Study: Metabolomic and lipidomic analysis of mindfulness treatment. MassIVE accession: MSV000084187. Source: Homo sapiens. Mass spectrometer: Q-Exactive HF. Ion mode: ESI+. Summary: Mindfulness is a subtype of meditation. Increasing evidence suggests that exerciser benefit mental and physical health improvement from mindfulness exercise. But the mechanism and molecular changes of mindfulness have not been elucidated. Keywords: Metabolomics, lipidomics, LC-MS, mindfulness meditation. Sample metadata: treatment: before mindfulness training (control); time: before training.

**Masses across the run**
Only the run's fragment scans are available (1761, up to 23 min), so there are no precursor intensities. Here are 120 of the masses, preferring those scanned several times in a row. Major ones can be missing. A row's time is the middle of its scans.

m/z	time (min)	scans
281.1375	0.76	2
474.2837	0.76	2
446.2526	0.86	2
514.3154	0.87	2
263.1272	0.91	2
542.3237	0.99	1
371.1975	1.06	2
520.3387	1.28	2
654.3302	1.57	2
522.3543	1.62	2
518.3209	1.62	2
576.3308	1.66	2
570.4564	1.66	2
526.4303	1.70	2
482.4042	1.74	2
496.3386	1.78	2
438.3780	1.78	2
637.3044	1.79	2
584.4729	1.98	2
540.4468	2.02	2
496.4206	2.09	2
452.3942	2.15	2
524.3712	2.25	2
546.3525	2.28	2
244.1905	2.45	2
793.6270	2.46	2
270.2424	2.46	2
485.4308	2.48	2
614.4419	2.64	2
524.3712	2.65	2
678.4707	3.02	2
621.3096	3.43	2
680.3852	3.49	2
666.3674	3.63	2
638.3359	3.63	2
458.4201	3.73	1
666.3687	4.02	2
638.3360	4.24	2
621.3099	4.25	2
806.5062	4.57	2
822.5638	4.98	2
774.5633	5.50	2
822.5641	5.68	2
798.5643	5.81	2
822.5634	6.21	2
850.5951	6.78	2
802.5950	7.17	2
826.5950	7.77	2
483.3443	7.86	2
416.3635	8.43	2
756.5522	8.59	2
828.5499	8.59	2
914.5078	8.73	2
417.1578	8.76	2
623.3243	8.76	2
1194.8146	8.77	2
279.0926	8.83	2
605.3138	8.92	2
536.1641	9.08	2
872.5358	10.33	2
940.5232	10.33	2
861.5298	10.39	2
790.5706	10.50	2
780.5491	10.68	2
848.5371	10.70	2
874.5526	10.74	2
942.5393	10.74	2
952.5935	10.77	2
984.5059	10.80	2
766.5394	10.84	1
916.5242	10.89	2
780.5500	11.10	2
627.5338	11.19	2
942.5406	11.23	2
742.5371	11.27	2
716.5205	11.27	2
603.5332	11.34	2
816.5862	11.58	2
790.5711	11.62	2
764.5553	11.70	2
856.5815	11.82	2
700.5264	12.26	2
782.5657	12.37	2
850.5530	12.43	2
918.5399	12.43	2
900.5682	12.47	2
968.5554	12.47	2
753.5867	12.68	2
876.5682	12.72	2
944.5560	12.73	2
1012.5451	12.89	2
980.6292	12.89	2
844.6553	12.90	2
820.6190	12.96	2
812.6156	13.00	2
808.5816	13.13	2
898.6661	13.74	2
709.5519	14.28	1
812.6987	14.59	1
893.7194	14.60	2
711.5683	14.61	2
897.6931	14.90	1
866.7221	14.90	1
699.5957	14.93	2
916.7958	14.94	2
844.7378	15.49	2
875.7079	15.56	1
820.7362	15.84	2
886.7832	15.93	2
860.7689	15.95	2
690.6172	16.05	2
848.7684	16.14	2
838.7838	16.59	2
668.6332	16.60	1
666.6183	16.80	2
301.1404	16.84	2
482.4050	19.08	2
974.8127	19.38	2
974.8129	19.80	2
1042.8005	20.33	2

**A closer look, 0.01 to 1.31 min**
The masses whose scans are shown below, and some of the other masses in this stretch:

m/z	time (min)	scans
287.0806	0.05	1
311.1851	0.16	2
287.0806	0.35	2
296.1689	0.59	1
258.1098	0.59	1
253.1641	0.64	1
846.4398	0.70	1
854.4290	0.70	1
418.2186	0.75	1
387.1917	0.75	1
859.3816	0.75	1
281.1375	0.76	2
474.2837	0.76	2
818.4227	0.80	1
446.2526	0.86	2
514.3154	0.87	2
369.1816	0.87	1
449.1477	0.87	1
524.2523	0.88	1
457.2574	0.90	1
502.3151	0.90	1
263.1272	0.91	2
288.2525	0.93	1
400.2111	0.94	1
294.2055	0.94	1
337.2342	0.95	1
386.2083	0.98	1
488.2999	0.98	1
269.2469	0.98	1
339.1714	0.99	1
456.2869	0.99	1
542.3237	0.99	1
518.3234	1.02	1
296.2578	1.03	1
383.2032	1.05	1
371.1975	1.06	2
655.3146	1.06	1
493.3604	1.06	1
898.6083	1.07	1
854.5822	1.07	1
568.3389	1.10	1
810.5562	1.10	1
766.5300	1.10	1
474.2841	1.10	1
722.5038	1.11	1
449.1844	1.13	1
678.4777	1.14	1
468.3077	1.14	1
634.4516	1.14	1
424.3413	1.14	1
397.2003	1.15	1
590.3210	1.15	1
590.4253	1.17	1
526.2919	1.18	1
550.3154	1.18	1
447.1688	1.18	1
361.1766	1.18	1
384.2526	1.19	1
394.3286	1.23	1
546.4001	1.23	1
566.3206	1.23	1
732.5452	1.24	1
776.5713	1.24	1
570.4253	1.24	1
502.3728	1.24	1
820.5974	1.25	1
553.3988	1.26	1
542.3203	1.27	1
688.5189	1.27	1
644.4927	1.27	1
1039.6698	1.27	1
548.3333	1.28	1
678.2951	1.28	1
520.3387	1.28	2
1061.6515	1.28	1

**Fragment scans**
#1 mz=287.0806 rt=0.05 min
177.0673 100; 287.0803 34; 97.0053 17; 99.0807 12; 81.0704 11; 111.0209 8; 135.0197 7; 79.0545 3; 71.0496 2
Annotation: Tentatively CCC1(COP(C)(=O)OC)COP(C)(=O)OC1 or a related isomer (C9H20O6P2, [M+H]+). Class: Organooxygen compounds.
Ranked candidates for C9H20O6P2 [M+H]+: CCC1(COP(C)(=O)OC)COP(C)(=O)OC1 0.46 | something else 0.54
Assigned peaks: 81.0704 C6H9+ | 97.0053 CH6O3P+ | 99.0807 C6H11O+ | 111.0209 C2H8O3P+ | 177.0673 C7H14O3P+ | 287.0803 C9H21O6P2+ precursor

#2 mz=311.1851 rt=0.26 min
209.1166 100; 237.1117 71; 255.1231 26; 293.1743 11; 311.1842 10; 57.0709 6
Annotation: Ion C17H27O5+, likely [M+H]+ of C17H26O5; structure open.
Assigned peaks: 57.0709 C4H9+ | 237.1117 C13H17O4+ (loss of C4H10O) | 255.1231 C13H19O5+ (loss of C4H8) | 293.1743 C17H25O4+ (loss of H2O) | 311.1842 C17H27O5+ precursor

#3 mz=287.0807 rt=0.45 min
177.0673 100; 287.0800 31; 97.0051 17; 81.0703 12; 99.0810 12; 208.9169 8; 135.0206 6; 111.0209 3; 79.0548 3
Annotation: Tentatively CCC1(COP(C)(=O)OC)COP(C)(=O)OC1 or a related isomer (C9H20O6P2, [M+H]+). Class: Organooxygen compounds.
Ranked candidates for C9H20O6P2 [M+H]+: CCC1(COP(C)(=O)OC)COP(C)(=O)OC1 0.46 | something else 0.54
Assigned peaks: 81.0703 C6H9+ | 97.0051 CH6O3P+ | 99.0810 C6H11O+ | 135.0206 C4H8O3P+ | 177.0673 C7H14O3P+ | 287.0800 C9H21O6P2+ precursor

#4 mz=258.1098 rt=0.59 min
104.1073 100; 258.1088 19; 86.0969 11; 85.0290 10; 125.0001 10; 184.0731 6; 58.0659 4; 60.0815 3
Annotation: C8H21NO6P, seen as [M]+. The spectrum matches Glycero-3-phosphocholine, C[N+](C)(C)CCOP(=O)(O)OCC(O)CO (MSI level 2). Class: Lipids and lipid-like molecules > Glycerophospholipids.
Assigned peaks: 60.0815 C3H10N+ | 86.0969 C5H12N+ | 104.1073 C5H14NO+ | 125.0001 C2H6O4P+ | 184.0731 C5H15NO4P+ (loss of C3H6O2) | 258.1088 C8H21NO6P+ precursor

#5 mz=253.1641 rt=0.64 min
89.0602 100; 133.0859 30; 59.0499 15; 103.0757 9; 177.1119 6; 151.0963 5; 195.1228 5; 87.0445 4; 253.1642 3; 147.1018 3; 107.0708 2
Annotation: Ion C11H25O6+, likely [M+H]+ of C11H24O6; structure open. Class: Organooxygen compounds.
Ranked candidates for C11H24O6 [M+H]+: CC(CO)OCCOCCOCCOCCO (in silico) 0.11 | something else 0.89
Assigned peaks: 59.0499 C3H7O+ | 89.0602 C4H9O2+ | 103.0757 C5H11O2+ | 133.0859 C6H13O3+ | 151.0963 C6H15O4+ | 177.1119 C8H17O4+ (loss of C3H8O2) | 195.1228 C8H19O5+ (loss of C3H6O) | 253.1642 C11H25O6+ precursor

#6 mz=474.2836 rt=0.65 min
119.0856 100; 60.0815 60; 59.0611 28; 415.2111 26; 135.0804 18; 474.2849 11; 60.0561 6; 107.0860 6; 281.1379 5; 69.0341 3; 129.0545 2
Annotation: Losses from the precursor: C3H9N to 415.2111. By mass alone: 119.0856 C9H11+, 107.0860 C8H11+, 60.0815 C3H10N+, 59.0611 C2H7N2+.

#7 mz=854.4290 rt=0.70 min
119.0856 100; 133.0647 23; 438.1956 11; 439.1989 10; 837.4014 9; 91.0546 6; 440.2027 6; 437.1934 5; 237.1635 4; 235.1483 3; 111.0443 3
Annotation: By mass alone: 119.0856 C9H11+, 91.0546 C7H7+.

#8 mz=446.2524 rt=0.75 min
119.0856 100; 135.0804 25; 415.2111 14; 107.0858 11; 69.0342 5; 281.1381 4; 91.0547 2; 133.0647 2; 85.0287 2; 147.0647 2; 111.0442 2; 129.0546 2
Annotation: Ion C25H36NO6+, likely [M+NH4]+ of C25H32O6; structure open.
Ranked candidates for C25H32O6 [M+NH4]+: Cc1ccc(C2OC(C(O)CO)C3OC(c4ccc(C)c(C)c4)OC(C)C3O2)cc1C 0.13 | Cc1ccc(C2OC3COC(c4ccc(C(C)C)cc4)OC3C(C(O)CO)O2)cc1C 0.09 | Cc1ccc(C2OCC3OC(c4ccc(C(C)C)cc4)OC(C(O)CO)C3O2)cc1C 0.05 | something else 0.73
Assigned peaks: 69.0342 C4H5O+ | 107.0858 C8H11+ | 119.0856 C9H11+ | 135.0804 C9H11O+ | 281.1381 C15H21O5+ | 415.2111 C24H31O6+ (loss of CH5N)

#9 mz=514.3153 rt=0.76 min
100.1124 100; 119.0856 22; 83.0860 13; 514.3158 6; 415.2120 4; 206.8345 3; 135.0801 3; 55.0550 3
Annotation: Ion formula probably C30H44NO6+.
Assigned peaks: 83.0860 C6H11+ | 100.1124 C6H14N+ | 119.0856 C9H11+ | 415.2120 C24H31O6+ (loss of C6H13N) | 514.3158 C30H44NO6+ precursor

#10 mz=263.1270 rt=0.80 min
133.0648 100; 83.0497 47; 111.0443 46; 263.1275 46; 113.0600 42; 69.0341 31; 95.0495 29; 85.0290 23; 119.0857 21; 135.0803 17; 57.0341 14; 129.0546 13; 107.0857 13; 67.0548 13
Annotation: The ion is C15H19O4+.
Assigned peaks: 57.0341 C3H5O+ | 67.0548 C5H7+ | 69.0341 C4H5O+ | 83.0497 C5H7O+ | 85.0290 C4H5O2+ | 95.0495 C6H7O+ | 107.0857 C8H11+ | 111.0443 C6H7O2+ | 113.0600 C6H9O2+ | 119.0857 C9H11+ | 129.0546 C6H9O3+ | 133.0648 C9H9O+ | 135.0803 C9H11O+ | 263.1275 C15H19O4+ precursor

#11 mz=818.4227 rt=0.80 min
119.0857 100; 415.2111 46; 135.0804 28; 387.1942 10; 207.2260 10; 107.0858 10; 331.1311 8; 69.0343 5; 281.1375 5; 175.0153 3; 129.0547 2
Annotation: By mass alone: 119.0857 C9H11+, 107.0858 C8H11+, 69.0343 C4H5O+.

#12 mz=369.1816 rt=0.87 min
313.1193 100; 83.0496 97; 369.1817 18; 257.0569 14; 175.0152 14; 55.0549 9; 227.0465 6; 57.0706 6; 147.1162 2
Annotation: Ion formula probably C21H25N2O4+.
Assigned peaks: 55.0549 C4H7+ | 57.0706 C4H9+ | 83.0496 C5H7O+ | 227.0465 C12H7N2O3+ | 257.0569 C13H9N2O4+ | 313.1193 C17H17N2O4+ (loss of C4H8) | 369.1817 C21H25N2O4+ precursor

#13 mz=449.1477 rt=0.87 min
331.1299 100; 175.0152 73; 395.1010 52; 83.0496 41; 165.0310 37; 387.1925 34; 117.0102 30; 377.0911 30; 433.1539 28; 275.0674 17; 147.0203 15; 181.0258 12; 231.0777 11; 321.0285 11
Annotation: By mass alone: 83.0496 C5H7O+.

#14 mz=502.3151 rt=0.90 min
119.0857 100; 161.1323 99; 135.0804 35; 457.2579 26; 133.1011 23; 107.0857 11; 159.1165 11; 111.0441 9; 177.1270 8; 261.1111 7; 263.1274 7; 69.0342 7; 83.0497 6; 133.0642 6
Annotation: The ion is C29H44NO6+.
Assigned peaks: 69.0342 C4H5O+ | 83.0497 C5H7O+ | 107.0857 C8H11+ | 111.0441 C6H7O2+ | 119.0857 C9H11+ | 133.0642 C9H9O+ | 133.1011 C10H13+ | 135.0804 C9H11O+ | 159.1165 C12H15+ | 161.1323 C12H17+ | 177.1270 C12H17O+ | 263.1274 C15H19O4+ | 457.2579 C27H37O6+ (loss of C2H7N)

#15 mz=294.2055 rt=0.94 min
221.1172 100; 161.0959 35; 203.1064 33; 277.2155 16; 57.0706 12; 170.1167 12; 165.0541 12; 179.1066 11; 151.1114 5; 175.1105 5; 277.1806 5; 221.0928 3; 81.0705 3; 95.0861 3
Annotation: The ion is C17H28NO3+.
Assigned peaks: 57.0706 C4H9+ | 151.1114 C10H15O+ | 161.0959 C11H13O+ | 165.0541 C9H9O3+ | 179.1066 C11H15O2+ | 221.1172 C13H17O3+ (loss of C4H11N) | 277.1806 C17H25O3+ (loss of NH3)

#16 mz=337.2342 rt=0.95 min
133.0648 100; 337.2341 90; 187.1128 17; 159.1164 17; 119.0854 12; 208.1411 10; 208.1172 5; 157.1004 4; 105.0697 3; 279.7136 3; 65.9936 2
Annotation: Tentatively Dibutyl sebacate, CCCCOC(=O)CCCCCCCCC(=O)OCCCC (C18H34O4, [M+Na]+).
Ranked candidates for C18H34O4 [M+Na]+: Dibutyl sebacate, CCCCOC(=O)CCCCCCCCC(=O)OCCCC 0.55 | something else 0.45
Assigned peaks: 119.0854 C9H11+ | 133.0648 C9H9O+ | 159.1164 C12H15+ | 337.2341 C18H34NaO4+ precursor

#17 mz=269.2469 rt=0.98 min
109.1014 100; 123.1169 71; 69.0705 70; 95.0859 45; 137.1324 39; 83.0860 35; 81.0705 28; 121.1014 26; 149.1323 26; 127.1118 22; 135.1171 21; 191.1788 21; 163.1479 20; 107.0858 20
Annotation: Ion C17H33O2+, likely [M+H]+ of C17H32O2; structure open.
Ranked candidates for C17H32O2 [M+H]+: CC(O)CC1C(C)(O)CCC2C(C)(C)CCCC21C 0.16 | something else 0.84
Assigned peaks: 69.0705 C5H9+ | 81.0705 C6H9+ | 83.0860 C6H11+ | 95.0859 C7H11+ | 107.0858 C8H11+ | 109.1014 C8H13+ | 121.1014 C9H13+ | 123.1169 C9H15+ | 127.1118 C8H15O+ | 135.1171 C10H15+ | 137.1324 C10H17+

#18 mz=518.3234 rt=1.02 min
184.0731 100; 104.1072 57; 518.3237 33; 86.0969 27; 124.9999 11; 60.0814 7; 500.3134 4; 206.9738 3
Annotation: Level 3: LPC 18:3 | C26H48NO7P | [M+H]+.
Assigned peaks: 60.0814 C3H10N+ | 86.0969 C5H12N+ | 104.1072 C5H14NO+ | 124.9999 C2H6O4P+ | 184.0731 C5H15NO4P+ | 500.3134 C26H47NO6P+ (loss of H2O) | 518.3237 C26H49NO7P+ precursor

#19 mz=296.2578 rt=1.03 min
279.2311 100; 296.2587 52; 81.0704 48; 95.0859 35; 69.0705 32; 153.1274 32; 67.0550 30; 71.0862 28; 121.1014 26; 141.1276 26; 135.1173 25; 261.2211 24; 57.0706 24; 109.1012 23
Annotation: The ion is C18H34NO2+.
Assigned peaks: 57.0706 C4H9+ | 67.0550 C5H7+ | 69.0705 C5H9+ | 71.0862 C5H11+ | 81.0704 C6H9+ | 95.0859 C7H11+ | 109.1012 C8H13+ | 121.1014 C9H13+ | 135.1173 C10H15+ | 141.1276 C9H17O+ | 153.1274 C10H17O+ | 261.2211 C18H29O+ (loss of H2O + NH3) | 296.2587 C18H34NO2+ precursor

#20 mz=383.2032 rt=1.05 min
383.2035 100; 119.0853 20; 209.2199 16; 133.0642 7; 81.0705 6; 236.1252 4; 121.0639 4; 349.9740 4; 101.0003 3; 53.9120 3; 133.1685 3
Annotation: By mass alone: 119.0853 C9H11+, 81.0705 C6H9+.

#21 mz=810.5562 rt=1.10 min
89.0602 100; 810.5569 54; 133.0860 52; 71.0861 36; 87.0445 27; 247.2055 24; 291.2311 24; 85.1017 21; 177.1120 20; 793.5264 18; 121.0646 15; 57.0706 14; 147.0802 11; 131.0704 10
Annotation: Ion C41H80NO14+, likely [M+NH4]+ of C41H76O14; structure open. Class: Phenol ethers.
Ranked candidates for C41H76O14 [M+NH4]+: CCCCCCCCCc1ccc(OCCOCCOCCOCCOCCOCCOCCOCCOCCOCCOCCOCCOCCO)cc1 0.46 | CCCCCCC(C)(C)c1ccc(OCCOCCOCCOCCOCCOCCOCCOCCOCCOCCOCCOCCOCCO)cc1 0.07 | CCC(C)CCC(CC)c1ccc(OCCOCCOCCOCCOCCOCCOCCOCCOCCOCCOCCOCCOCCO)cc1 0.05 | CCCCCC(C)(CC)c1ccc(OCCOCCOCCOCCOCCOCCOCCOCCOCCOCCOCCOCCOCCO)cc1 0.04 | something else 0.38
Assigned peaks: 57.0706 C4H9+ | 71.0861 C5H11+ | 85.1017 C6H13+ | 87.0445 C4H7O2+ | 89.0602 C4H9O2+ | 121.0646 C8H9O+ | 131.0704 C6H11O3+ | 133.0860 C6H13O3+ | 147.0802 C10H11O+ | 177.1120 C8H17O4+ | 247.2055 C17H27O+ | 810.5569 C41H80NO14+ precursor

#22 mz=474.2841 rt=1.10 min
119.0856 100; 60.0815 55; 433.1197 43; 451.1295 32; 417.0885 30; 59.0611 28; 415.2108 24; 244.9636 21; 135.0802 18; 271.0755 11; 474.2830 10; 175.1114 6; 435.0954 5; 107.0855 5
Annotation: By mass alone: 119.0856 C9H11+, 107.0855 C8H11+, 60.0815 C3H10N+, 59.0611 C2H7N2+.

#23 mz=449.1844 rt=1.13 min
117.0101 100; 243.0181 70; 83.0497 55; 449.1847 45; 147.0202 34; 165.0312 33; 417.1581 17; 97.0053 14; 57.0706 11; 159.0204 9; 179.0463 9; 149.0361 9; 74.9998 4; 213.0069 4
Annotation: Ion formula probably C20H35O7P2+.
Assigned peaks: 57.0706 C4H9+ | 83.0497 C5H7O+ | 97.0053 CH6O3P+ | 147.0202 C5H8O3P+ | 149.0361 C5H10O3P+ | 159.0204 C6H8O3P+ | 165.0312 C5H10O4P+ | 179.0463 C6H12O4P+ | 243.0181 C6H13O6P2+ | 417.1581 C19H31O6P2+ (loss of CH4O) | 449.1847 C20H35O7P2+ precursor

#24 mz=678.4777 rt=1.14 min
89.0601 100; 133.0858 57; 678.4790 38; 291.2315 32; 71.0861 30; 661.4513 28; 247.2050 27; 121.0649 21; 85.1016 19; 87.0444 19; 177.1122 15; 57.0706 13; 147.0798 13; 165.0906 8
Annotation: Tentatively CCCCCCCCCc1ccc(OCCOCCOCCOCCOCCOCCOCCOCCOCCOCCO)cc1 or a related isomer (C35H64O11, [M+NH4]+).
Ranked candidates for C35H64O11 [M+NH4]+: CCCCCCCCCc1ccc(OCCOCCOCCOCCOCCOCCOCCOCCOCCOCCO)cc1 0.18 | CCCCCCC(C)(C)c1ccc(OCCOCCOCCOCCOCCOCCOCCOCCOCCOCCO)cc1 0.14 | CC(C)CC(C)CC(C)c1ccc(OCCOCCOCCOCCOCCOCCOCCOCCOCCOCCO)cc1 0.06 | something else 0.62
Assigned peaks: 57.0706 C4H9+ | 71.0861 C5H11+ | 85.1016 C6H13+ | 87.0444 C4H7O2+ | 89.0601 C4H9O2+ | 121.0649 C8H9O+ | 133.0858 C6H13O3+ | 147.0798 C10H11O+ | 165.0906 C10H13O2+ | 177.1122 C8H17O4+ | 291.2315 C19H31O2+ | 661.4513 C35H65O11+ (loss of NH3) | 678.4790 C35H68NO11+ precursor

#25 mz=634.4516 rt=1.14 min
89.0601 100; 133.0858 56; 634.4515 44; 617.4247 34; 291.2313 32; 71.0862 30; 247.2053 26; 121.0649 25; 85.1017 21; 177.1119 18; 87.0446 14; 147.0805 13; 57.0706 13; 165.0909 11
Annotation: [M+NH4]+, C33H60O10, CCCCCCCCCc1ccc(OCCOCCOCCOCCOCCOCCOCCOCCOCCO)cc1, Nonoxynol-9 [level 2] Stereochemistry is not determined. Belongs to Benzenoids > Phenol ethers.
Assigned peaks: 57.0706 C4H9+ (piece *CCCC) | 71.0862 C5H11+ (piece *CCCCC) | 85.1017 C6H13+ (piece *CCCCCC) | 87.0446 C4H7O2+ | 89.0601 C4H9O2+ (piece *CCOCCO) | 121.0649 C8H9O+ | 133.0858 C6H13O3+ (piece *CCOCCOCCO) | 147.0805 C10H11O+ | 165.0909 C10H13O2+ | 177.1119 C8H17O4+ (piece *CCOCCOCCOCCO) | 247.2053 C17H27O+ (piece *CCOc1ccc(CCCCCCCCC)cc1) | 291.2313 C19H31O2+ (piece *CCOCCOc1ccc(CCCCCCCCC)cc1) | 617.4247 C33H61O10+ (loss of NH3) | 634.4515 C33H64NO10+ precursor

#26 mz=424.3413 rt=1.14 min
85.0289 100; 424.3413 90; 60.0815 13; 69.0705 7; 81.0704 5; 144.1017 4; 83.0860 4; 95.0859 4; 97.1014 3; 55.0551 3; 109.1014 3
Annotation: The ion is C25H46NO4+. Class: Fatty Acyls.
Assigned peaks: 60.0815 C3H10N+ | 69.0705 C5H9+ | 81.0704 C6H9+ | 83.0860 C6H11+ | 85.0289 C4H5O2+ | 95.0859 C7H11+ | 144.1017 C7H14NO2+ | 424.3413 C25H46NO4+ precursor

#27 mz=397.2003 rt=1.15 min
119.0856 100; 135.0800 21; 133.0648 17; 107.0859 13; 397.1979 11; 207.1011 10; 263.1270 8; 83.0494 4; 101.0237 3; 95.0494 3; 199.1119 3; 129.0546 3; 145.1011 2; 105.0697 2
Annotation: The ion is C24H29O5+.
Assigned peaks: 107.0859 C8H11+ | 119.0856 C9H11+ | 133.0648 C9H9O+ | 135.0800 C9H11O+ | 207.1011 C12H15O3+ | 397.1979 C24H29O5+ precursor

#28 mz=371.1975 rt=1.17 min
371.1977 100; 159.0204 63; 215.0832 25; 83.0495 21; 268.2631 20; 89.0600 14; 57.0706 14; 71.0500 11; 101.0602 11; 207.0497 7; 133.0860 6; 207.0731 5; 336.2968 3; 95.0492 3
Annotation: By mass alone: 101.0602 C5H9O2+, 89.0600 C4H9O2+, 83.0495 C5H7O+, 71.0500 C4H7O+, 57.0706 C4H9+. Ranked ion formulas (unconfirmed): C19H32O5P+ 0.19.

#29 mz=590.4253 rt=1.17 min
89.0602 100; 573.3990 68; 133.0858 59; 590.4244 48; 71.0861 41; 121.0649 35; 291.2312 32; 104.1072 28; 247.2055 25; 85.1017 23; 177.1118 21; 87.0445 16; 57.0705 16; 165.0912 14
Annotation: The ion is C31H60NO9+.
Assigned peaks: 57.0705 C4H9+ | 71.0861 C5H11+ | 85.1017 C6H13+ | 87.0445 C4H7O2+ | 121.0649 C8H9O+ | 165.0912 C10H13O2+ | 247.2055 C17H27O+ | 291.2312 C19H31O2+ | 573.3990 C31H57O9+ (loss of NH3) | 590.4244 C31H60NO9+ precursor

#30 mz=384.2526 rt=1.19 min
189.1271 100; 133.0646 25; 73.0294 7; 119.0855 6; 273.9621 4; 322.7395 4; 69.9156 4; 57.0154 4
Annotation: The ion is C24H34NO3+.
Assigned peaks: 73.0294 C3H5O2+ | 119.0855 C9H11+ | 133.0646 C9H9O+ | 189.1271 C13H17O+

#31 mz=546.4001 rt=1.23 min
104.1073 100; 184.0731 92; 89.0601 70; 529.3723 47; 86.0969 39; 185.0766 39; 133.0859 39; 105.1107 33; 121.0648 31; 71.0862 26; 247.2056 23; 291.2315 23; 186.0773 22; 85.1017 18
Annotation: By mass alone: 104.1073 C5H14NO+, 89.0601 C4H9O2+, 86.0969 C5H12N+, 85.1017 C6H13+, 71.0862 C5H11+.

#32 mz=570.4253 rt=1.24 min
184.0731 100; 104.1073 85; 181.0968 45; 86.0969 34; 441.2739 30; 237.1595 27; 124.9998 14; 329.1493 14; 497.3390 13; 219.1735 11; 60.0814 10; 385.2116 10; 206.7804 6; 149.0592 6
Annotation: By mass alone: 104.1073 C5H14NO+, 86.0969 C5H12N+, 60.0814 C3H10N+. Ranked ion formulas (unconfirmed): C34H56N3O4+ 0.34. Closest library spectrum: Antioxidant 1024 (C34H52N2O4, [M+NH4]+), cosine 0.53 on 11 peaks; too weak to name it.

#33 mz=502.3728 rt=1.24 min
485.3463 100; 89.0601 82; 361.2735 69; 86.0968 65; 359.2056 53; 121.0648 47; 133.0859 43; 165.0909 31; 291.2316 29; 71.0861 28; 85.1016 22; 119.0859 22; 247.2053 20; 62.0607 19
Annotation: The ion is C27H52NO7+.
Assigned peaks: 71.0861 C5H11+ | 85.1016 C6H13+ | 119.0859 C9H11+ | 121.0648 C8H9O+ | 165.0909 C10H13O2+ | 247.2053 C17H27O+ | 359.2056 C18H31O7+ | 485.3463 C27H49O7+ (loss of NH3)

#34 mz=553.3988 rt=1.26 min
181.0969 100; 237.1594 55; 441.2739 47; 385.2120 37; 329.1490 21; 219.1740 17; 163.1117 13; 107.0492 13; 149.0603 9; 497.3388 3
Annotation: Putatively Antioxidant 1024 (C34H52N2O4, [M+H]+): CC(C)(C)c1cc(CCC(=O)NNC(=O)CCc2cc(C(C)(C)C)c(O)c(C(C)(C)C)c2)cc(C(C)(C)C)c1O.
Assigned peaks: 107.0492 C7H7O+ hydroxybenzyl | 149.0603 C9H9O2+ | 163.1117 C11H15O+ | 181.0969 C9H13N2O2+ | 219.1740 C15H23O+ (piece *Cc1cc(C(C)(C)C)c(O)c(C(C)(C)C)c1) | 237.1594 C13H21N2O2+ | 329.1490 C18H21N2O4+ | 385.2120 C22H29N2O4+ | 441.2739 C26H37N2O4+ | 497.3388 C30H45N2O4+ (loss of C4H8)

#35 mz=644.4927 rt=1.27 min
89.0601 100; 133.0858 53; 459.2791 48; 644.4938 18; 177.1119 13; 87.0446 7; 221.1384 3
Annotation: Ion C32H70NO11+, likely [M+NH4]+ of C32H66O11; structure open.
Ranked candidates for C32H66O11 [M+NH4]+: CCCCCCCCCCCCOCCOCCOCCOCCOCCOCCOCCOCCOCCOCCO 0.37 | CC(C)CC(C)CC(CC(C)C)OCCOCCOCCOCCOCCOCCOCCOCCOCCOCCO 0.06 | CCCCCCCCCCC(C)OCCOCCOCCOCCOCCOCCOCCOCCOCCOCCO (in silico) 0.04 | something else 0.53
Assigned peaks: 87.0446 C4H7O2+ | 89.0601 C4H9O2+ | 133.0858 C6H13O3+ | 177.1119 C8H17O4+ | 459.2791 C20H43O11+ | 644.4938 C32H70NO11+ precursor

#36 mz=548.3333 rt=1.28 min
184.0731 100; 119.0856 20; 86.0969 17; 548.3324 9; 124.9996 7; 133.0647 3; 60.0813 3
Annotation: The ion is C27H51NO8P+.
Assigned peaks: 86.0969 C5H12N+ | 119.0856 C9H11+ | 124.9996 C2H6O4P+ | 184.0731 C5H15NO4P+ | 548.3324 C27H51NO8P+ precursor

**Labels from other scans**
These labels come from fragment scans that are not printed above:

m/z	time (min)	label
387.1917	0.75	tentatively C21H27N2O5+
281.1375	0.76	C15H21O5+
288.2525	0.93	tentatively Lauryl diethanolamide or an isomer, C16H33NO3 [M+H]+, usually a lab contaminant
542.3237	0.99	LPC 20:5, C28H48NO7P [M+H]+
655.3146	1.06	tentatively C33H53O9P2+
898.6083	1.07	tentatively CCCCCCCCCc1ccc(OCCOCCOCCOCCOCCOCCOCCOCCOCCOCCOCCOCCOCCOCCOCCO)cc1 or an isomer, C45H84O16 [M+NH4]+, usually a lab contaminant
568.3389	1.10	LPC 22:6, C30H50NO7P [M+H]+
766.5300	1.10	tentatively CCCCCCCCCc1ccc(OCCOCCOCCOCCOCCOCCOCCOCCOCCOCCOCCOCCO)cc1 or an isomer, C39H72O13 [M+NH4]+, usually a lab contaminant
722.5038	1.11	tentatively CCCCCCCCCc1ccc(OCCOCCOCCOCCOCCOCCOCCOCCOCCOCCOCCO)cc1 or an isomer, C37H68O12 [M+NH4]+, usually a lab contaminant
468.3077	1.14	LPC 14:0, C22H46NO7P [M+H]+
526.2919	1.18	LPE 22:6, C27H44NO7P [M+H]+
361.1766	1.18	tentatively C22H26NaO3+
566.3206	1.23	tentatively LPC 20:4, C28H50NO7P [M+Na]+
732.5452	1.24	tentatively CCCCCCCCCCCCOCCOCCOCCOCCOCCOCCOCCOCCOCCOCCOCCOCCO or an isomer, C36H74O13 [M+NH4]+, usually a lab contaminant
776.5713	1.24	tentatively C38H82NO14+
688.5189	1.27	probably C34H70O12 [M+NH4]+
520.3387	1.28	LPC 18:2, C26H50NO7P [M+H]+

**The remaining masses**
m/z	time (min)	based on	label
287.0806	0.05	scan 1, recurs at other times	tentatively CCC1(COP(C)(=O)OC)COP(C)(=O)OC1 or an isomer, C9H20O6P2 [M+H]+, usually a lab contaminant (perhaps background, or a peak's tail)
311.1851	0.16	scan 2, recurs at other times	probably C17H26O5 [M+H]+ (perhaps background, or a peak's tail)
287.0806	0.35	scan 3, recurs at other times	tentatively CCC1(COP(C)(=O)OC)COP(C)(=O)OC1 or an isomer, C9H20O6P2 [M+H]+, usually a lab contaminant (perhaps background, or a peak's tail)
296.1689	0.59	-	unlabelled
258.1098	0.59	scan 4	putatively Glycero-3-phosphocholine, C8H21NO6P [M]+
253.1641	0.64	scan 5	probably C11H24O6 [M+H]+
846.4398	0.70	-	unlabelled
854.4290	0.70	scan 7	unlabelled
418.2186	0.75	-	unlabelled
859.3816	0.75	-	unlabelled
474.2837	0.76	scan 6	unlabelled
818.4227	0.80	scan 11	unlabelled
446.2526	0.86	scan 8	probably C25H32O6 [M+NH4]+
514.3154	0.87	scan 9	tentatively C30H44NO6+
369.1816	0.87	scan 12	tentatively C21H25N2O4+
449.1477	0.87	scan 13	unlabelled
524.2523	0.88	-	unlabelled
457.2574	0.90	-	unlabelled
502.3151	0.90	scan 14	C29H44NO6+
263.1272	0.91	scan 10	C15H19O4+
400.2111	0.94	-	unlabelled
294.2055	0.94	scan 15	C17H28NO3+
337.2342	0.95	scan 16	tentatively Dibutyl sebacate, C18H34O4 [M+Na]+, usually a lab contaminant
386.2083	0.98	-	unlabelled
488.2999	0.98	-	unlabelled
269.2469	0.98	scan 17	probably C17H32O2 [M+H]+
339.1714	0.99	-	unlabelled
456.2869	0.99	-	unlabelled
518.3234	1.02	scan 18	LPC 18:3, C26H48NO7P [M+H]+
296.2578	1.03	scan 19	C18H34NO2+
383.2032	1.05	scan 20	unlabelled
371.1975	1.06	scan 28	unlabelled
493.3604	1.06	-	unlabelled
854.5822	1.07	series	likely an ethoxylated polymer, one of a series with steps of C2H4O
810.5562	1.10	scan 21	probably C41H76O14 [M+NH4]+, in a PEG-type series, so probably a contaminant
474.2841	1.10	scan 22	unlabelled
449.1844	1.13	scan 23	tentatively C20H35O7P2+
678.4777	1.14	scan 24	tentatively CCCCCCCCCc1ccc(OCCOCCOCCOCCOCCOCCOCCOCCOCCOCCO)cc1 or an isomer, C35H64O11 [M+NH4]+, usually a lab contaminant
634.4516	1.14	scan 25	putatively Nonoxynol-9, C33H60O10 [M+NH4]+, usually a lab contaminant
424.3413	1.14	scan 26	C25H46NO4+
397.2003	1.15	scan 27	C24H29O5+
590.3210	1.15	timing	probably [M+Na]+ of the molecule that gives 568.3389 (LPC 22:6)
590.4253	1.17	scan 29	C31H60NO9+, in a PEG-type series, so probably a contaminant
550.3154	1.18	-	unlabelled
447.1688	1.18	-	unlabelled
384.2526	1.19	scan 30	C24H34NO3+
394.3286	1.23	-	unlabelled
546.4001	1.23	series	likely an ethoxylated polymer, one of a series with steps of C2H4O
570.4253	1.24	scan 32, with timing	probably [M+NH4]+ of the molecule that gives 553.3988 (putatively Antioxidant 1024), usually a lab contaminant
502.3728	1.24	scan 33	C27H52NO7+, in a PEG-type series, so probably a contaminant
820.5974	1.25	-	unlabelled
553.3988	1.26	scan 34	putatively Antioxidant 1024, C34H52N2O4 [M+H]+, usually a lab contaminant
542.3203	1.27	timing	probably [M+Na]+ of the molecule that gives 520.3387 (LPC 18:2)
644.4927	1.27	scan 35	probably C32H66O11 [M+NH4]+
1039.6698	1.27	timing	probably [2M+H]+ of the molecule that gives 520.3387 (LPC 18:2)
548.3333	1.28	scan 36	C27H51NO8P+
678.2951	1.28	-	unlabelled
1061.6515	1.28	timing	probably [2M+Na]+ of the molecule that gives 520.3387 (LPC 18:2)

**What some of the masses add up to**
- At 1.10 min, 2 masses probably come from one molecule, LPC 22:6 (C30H50NO7P): 568.3389 [M+H]+ and 590.3210 [M+Na]+.
- At 1.26 min, 2 masses probably come from one molecule, putatively Antioxidant 1024 (C34H52N2O4), usually a lab contaminant: 553.3988 [M+H]+ and 570.4253 [M+NH4]+.
- At 1.28 min, 4 masses probably come from one molecule, LPC 18:2 (C26H50NO7P): 520.3387 [M+H]+, 542.3203 [M+Na]+, 1039.6698 [2M+H]+ and 1061.6515 [2M+Na]+.